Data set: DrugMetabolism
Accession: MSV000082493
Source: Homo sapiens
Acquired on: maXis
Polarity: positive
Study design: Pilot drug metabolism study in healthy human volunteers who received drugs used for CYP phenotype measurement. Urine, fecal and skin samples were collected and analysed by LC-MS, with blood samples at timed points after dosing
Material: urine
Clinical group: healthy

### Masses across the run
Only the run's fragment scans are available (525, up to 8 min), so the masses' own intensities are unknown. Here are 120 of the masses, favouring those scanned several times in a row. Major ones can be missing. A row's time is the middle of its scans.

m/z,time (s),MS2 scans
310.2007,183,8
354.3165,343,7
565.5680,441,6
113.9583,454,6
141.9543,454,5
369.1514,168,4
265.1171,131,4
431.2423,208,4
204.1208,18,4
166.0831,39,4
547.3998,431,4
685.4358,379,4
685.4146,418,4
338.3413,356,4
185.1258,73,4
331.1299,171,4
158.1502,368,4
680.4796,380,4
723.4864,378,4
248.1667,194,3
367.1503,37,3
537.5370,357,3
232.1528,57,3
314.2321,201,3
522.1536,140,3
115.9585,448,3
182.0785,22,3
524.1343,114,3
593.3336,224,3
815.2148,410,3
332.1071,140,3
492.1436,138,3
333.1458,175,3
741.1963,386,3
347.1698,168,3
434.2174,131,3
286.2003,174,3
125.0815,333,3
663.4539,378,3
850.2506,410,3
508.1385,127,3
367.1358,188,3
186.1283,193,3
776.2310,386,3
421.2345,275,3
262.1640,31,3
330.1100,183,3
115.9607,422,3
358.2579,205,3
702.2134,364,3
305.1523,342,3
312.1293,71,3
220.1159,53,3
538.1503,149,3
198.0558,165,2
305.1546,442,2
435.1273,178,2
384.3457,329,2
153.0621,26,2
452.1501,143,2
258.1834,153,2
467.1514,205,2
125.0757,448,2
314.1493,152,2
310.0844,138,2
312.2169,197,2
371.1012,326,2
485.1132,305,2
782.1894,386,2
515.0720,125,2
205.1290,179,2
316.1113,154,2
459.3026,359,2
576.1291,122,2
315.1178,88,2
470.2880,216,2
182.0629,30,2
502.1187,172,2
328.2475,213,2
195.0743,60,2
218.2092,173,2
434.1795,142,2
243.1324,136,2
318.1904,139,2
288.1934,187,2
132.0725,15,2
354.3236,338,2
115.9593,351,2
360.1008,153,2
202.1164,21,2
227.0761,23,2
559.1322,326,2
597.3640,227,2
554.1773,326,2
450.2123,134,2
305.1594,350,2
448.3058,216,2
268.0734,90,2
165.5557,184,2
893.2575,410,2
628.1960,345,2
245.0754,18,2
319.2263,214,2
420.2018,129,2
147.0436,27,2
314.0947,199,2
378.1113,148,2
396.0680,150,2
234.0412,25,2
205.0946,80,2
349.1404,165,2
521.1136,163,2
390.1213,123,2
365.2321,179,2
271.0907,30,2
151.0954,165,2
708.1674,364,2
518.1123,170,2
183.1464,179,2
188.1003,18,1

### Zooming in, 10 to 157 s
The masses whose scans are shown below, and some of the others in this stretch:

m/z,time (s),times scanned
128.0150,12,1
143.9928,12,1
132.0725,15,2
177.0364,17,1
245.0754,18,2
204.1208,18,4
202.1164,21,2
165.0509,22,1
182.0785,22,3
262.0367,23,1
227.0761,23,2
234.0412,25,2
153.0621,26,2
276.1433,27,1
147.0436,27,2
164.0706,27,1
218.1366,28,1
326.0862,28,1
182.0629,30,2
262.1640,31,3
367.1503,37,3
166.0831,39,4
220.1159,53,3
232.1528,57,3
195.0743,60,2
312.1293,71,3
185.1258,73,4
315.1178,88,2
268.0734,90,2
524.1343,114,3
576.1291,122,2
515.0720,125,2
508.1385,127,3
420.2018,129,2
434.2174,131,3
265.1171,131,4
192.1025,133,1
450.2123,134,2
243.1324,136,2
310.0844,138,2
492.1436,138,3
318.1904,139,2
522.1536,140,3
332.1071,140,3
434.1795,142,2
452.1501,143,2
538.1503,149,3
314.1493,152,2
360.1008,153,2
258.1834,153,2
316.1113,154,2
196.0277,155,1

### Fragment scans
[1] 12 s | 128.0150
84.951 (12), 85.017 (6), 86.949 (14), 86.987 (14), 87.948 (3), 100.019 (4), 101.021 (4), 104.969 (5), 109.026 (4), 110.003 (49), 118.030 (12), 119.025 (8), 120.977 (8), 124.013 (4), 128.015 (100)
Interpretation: Ion formula C5H6NOS+; adduct and structure open. This scan alone may not settle the call.

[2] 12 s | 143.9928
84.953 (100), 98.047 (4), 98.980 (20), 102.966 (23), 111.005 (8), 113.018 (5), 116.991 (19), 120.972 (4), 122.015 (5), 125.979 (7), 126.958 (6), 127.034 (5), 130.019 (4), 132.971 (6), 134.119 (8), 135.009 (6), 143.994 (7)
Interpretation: Reads as inorganic or metal-containing ion. Confidence 0.80.

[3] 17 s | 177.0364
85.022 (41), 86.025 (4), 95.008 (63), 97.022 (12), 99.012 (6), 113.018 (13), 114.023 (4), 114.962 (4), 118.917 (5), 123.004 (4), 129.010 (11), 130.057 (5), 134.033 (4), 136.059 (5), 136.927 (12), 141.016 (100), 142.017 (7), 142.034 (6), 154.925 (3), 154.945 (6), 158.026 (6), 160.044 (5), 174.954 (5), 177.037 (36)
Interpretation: Ion formula probably C4H10NaO6+. This ion alone may not settle the call. Confidence 0.78.

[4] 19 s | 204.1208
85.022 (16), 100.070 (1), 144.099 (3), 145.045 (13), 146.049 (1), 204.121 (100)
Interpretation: Ion formula C9H18NO4+; adduct and structure open. This scan alone may not settle the call.

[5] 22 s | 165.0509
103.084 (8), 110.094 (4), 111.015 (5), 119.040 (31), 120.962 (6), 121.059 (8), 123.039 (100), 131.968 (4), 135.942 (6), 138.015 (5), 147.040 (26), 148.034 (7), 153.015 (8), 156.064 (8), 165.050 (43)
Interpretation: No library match. No confident formula. Precursor loses H2O to 147.040, C2H2O to 123.039.

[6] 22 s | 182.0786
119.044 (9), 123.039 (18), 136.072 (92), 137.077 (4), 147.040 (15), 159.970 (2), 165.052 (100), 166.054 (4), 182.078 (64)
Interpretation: Ion formula probably C7H13NNaO3+. This scan alone may not settle the call. Confidence 0.74.
Peak formulas, by exact mass: 123.039 C5H8NaO2+; 136.072 C6H11NNaO+; 165.052 C7H10NaO3+; 182.078 C7H13NNaO3+ (precursor)

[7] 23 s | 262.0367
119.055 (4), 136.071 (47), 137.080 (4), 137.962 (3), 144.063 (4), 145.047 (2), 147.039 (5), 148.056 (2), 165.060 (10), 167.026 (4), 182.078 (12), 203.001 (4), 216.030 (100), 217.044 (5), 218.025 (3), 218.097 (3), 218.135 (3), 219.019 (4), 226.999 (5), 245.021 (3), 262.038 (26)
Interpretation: Likely tyrosine O-sulfate, NC(Cc1ccc(OS(=O)(=O)O)cc1)C(=O)O (C9H11NO6S, [M+H]+). Confidence 0.70. Likely class: Carboxylic acids and derivatives.
Peak formulas, by exact mass: 203.001 C7H7O5S+; 216.030 C8H10NO4S+; 226.999 C9H7O5S+; 262.038 C9H12NO6S+ (precursor)
Possible structures for C9H11NO6S [M+H]+ (probability): tyrosine O-sulfate, NC(Cc1ccc(OS(=O)(=O)O)cc1)C(=O)O, p=70%; other, p=30%

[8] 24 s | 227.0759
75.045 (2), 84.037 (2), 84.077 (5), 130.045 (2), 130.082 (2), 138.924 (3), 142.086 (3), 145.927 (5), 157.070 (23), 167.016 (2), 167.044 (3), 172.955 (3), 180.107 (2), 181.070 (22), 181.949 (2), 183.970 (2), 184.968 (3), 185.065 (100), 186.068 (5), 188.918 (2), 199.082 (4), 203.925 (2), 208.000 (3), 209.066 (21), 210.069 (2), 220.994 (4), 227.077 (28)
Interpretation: Likely 5-Acetylamino-6-formylamino-3-methyluracil, CC(=O)Nc1c(NC=O)[nH]c(=O)n(C)c1=O (C8H10N4O4, [M+H]+). Confidence 0.77.
Peak formulas, by exact mass: 157.070 C5H9N4O2+; 181.070 C7H9N4O2+; 185.065 C6H9N4O3+; 209.066 C8H9N4O3+; 227.077 C8H11N4O4+ (precursor)
Possible structures for C8H10N4O4 [M+H]+ (probability): 5-Acetylamino-6-formylamino-3-methyluracil, CC(=O)Nc1c(NC=O)[nH]c(=O)n(C)c1=O, p=77%; other, p=23%

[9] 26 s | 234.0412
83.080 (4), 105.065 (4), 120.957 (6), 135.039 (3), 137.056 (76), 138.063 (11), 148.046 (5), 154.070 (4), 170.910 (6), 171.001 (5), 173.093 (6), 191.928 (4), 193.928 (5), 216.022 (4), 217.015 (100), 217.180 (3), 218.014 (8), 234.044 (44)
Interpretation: Ion formula C8H12NO5S+; adduct and structure open. Confidence 0.95. Likely class: Organic sulfuric acids and derivatives. This scan alone may not settle the call.
Peak formulas, by exact mass: 120.957 C2HO4S+; 217.015 C8H9O5S+; 234.044 C8H12NO5S+ (precursor)

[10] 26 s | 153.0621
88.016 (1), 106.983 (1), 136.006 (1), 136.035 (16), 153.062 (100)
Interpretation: Ion formula probably C5H10N2NaO2+. This scan alone may not settle the call. Confidence 0.72.
Peak formulas, by exact mass: 136.035 C5H7NNaO2+; 153.062 C5H10N2NaO2+ (precursor)

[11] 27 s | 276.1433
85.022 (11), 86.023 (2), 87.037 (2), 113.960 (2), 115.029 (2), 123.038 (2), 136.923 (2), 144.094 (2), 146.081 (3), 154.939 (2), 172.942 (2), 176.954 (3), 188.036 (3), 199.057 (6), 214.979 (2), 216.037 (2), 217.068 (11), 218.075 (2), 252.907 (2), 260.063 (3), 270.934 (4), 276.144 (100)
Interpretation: Ion formula probably C12H22NO6+. This scan alone may not settle the call.

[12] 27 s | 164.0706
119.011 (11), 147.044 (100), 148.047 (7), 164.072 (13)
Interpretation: Tentatively Tyrosine, NC(Cc1ccc(O)cc1)C(=O)O (C9H11NO3, [M+H-H2O]+). This ion alone may not settle the call. Confidence 0.52.
Peak formulas, by exact mass: 147.044 C9H7O2+; 164.072 C9H10NO2+ (precursor)

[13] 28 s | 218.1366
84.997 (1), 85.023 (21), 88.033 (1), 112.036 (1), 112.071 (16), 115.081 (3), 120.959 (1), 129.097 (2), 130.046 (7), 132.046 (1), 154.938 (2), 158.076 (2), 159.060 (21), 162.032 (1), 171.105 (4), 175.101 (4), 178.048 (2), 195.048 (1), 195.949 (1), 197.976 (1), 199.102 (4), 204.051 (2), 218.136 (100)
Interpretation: Ion formula C10H20NO4+; adduct and structure open.

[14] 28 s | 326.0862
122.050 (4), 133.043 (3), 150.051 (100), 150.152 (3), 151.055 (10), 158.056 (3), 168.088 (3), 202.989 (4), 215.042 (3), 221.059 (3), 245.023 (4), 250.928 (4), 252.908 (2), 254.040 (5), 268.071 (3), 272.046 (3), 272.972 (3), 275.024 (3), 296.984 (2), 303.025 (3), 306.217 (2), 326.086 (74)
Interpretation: Ion formula C14H16NO8+; adduct and structure open. This scan alone may not settle the call. Confidence 0.97.

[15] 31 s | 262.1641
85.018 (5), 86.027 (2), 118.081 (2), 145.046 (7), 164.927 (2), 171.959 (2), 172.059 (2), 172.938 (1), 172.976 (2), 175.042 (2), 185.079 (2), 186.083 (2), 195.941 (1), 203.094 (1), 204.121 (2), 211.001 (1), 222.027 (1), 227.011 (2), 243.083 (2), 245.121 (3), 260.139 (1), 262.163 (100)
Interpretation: Ion formula probably C12H24NO5+. This scan alone may not settle the call.

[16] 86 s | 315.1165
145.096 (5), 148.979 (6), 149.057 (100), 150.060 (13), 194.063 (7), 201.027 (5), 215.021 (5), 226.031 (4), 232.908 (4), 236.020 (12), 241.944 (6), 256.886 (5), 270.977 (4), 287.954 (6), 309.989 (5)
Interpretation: Ion formula probably C16H20NaO5+. This scan alone may not settle the call. Confidence 0.62.
Peak formulas, by exact mass: 149.057 C7H10NaO2+
Possible structures for C16H20O5 [M+Na]+ (probability): 2-[2-(2-prop-2-ynoxyethoxy)ethoxy]ethyl benzoate, C#CCOCCOCCOCCOC(=O)c1ccccc1, p=21%; other, p=79%

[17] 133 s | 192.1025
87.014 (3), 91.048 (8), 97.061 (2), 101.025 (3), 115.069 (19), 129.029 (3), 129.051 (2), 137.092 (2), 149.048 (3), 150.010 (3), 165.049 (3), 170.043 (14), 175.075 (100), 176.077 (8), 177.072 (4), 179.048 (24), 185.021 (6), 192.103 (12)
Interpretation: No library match. Ranked ion formulas (unconfirmed): C11H14NO2+, score 0.81. The first would be C11H13NO2 as [M+H]+. Precursor loses NH3 to 175.075.

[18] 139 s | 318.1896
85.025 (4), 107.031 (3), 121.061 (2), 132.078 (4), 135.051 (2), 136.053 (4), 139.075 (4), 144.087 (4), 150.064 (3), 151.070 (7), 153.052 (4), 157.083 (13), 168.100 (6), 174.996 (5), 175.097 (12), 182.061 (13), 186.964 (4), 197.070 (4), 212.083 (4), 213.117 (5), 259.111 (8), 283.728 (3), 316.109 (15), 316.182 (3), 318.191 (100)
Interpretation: Ion formula probably C15H28NO6+. This scan alone may not settle the call.

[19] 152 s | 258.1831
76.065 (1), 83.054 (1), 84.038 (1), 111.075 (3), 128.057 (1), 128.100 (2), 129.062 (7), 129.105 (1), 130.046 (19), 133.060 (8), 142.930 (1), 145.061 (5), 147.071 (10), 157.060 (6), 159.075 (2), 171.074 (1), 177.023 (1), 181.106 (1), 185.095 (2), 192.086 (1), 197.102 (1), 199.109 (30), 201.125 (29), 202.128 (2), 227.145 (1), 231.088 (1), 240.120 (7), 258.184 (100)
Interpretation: Ion formula C17H24NO+; adduct and structure open. This scan alone may not settle the call.

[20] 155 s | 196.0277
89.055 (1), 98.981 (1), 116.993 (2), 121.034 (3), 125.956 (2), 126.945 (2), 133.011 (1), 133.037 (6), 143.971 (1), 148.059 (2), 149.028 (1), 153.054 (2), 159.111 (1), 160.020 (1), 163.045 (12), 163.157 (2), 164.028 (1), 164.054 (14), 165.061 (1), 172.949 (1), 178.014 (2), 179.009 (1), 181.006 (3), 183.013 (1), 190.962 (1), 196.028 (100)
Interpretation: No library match. Ranked ion formulas (unconfirmed): C5H10NO5S+, score 0.50. Assuming C5H10NO5S+: peaks explained: 164.054 C5H10NO5+, 148.059 C5H10NO4+, 133.011 C4H5O5+.

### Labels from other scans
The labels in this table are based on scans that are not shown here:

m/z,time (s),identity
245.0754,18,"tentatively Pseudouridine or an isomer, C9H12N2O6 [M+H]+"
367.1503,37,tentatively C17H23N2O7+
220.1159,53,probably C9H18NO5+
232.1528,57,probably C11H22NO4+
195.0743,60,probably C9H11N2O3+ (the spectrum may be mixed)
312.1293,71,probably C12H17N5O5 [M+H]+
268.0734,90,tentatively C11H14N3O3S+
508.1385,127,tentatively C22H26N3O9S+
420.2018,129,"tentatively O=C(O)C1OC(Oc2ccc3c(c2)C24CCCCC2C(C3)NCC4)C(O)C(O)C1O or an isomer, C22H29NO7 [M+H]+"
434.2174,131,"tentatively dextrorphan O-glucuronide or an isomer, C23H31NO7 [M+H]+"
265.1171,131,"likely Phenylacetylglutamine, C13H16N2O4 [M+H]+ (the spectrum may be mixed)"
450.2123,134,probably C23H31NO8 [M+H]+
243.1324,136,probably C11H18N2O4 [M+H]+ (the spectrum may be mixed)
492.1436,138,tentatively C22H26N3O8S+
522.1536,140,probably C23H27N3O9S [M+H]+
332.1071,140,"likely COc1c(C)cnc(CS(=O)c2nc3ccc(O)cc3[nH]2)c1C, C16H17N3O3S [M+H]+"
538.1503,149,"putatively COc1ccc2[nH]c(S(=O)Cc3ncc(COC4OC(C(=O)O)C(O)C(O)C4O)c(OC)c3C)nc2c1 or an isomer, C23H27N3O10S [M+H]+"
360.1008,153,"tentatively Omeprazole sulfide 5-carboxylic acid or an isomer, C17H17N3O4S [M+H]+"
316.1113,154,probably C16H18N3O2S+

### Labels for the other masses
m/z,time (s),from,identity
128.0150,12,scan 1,probably C5H6NOS+
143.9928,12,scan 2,probably an inorganic or metal-containing ion
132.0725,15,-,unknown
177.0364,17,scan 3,tentatively C4H10NaO6+
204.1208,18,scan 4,probably C9H18NO4+
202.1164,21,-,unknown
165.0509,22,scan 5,unknown
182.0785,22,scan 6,tentatively C7H13NNaO3+
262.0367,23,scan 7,"likely tyrosine O-sulfate, C9H11NO6S [M+H]+"
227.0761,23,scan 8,"likely 5-Acetylamino-6-formylamino-3-methyluracil, C8H10N4O4 [M+H]+"
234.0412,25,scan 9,probably C8H12NO5S+
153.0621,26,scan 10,tentatively C5H10N2NaO2+
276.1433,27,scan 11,tentatively C12H22NO6+
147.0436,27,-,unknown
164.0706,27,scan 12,"tentatively Tyrosine, C9H11NO3 [M+H-H2O]+"
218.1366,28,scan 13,probably C10H20NO4+
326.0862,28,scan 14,probably C14H16NO8+
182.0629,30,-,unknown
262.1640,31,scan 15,tentatively C12H24NO5+
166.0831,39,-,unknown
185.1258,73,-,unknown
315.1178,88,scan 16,tentatively C16H20NaO5+
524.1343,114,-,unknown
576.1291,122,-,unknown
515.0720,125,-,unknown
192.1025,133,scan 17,unknown
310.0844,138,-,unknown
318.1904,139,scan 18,tentatively C15H28NO6+
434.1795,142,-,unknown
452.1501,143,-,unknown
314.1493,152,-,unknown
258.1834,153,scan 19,probably C17H24NO+
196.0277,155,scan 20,unknown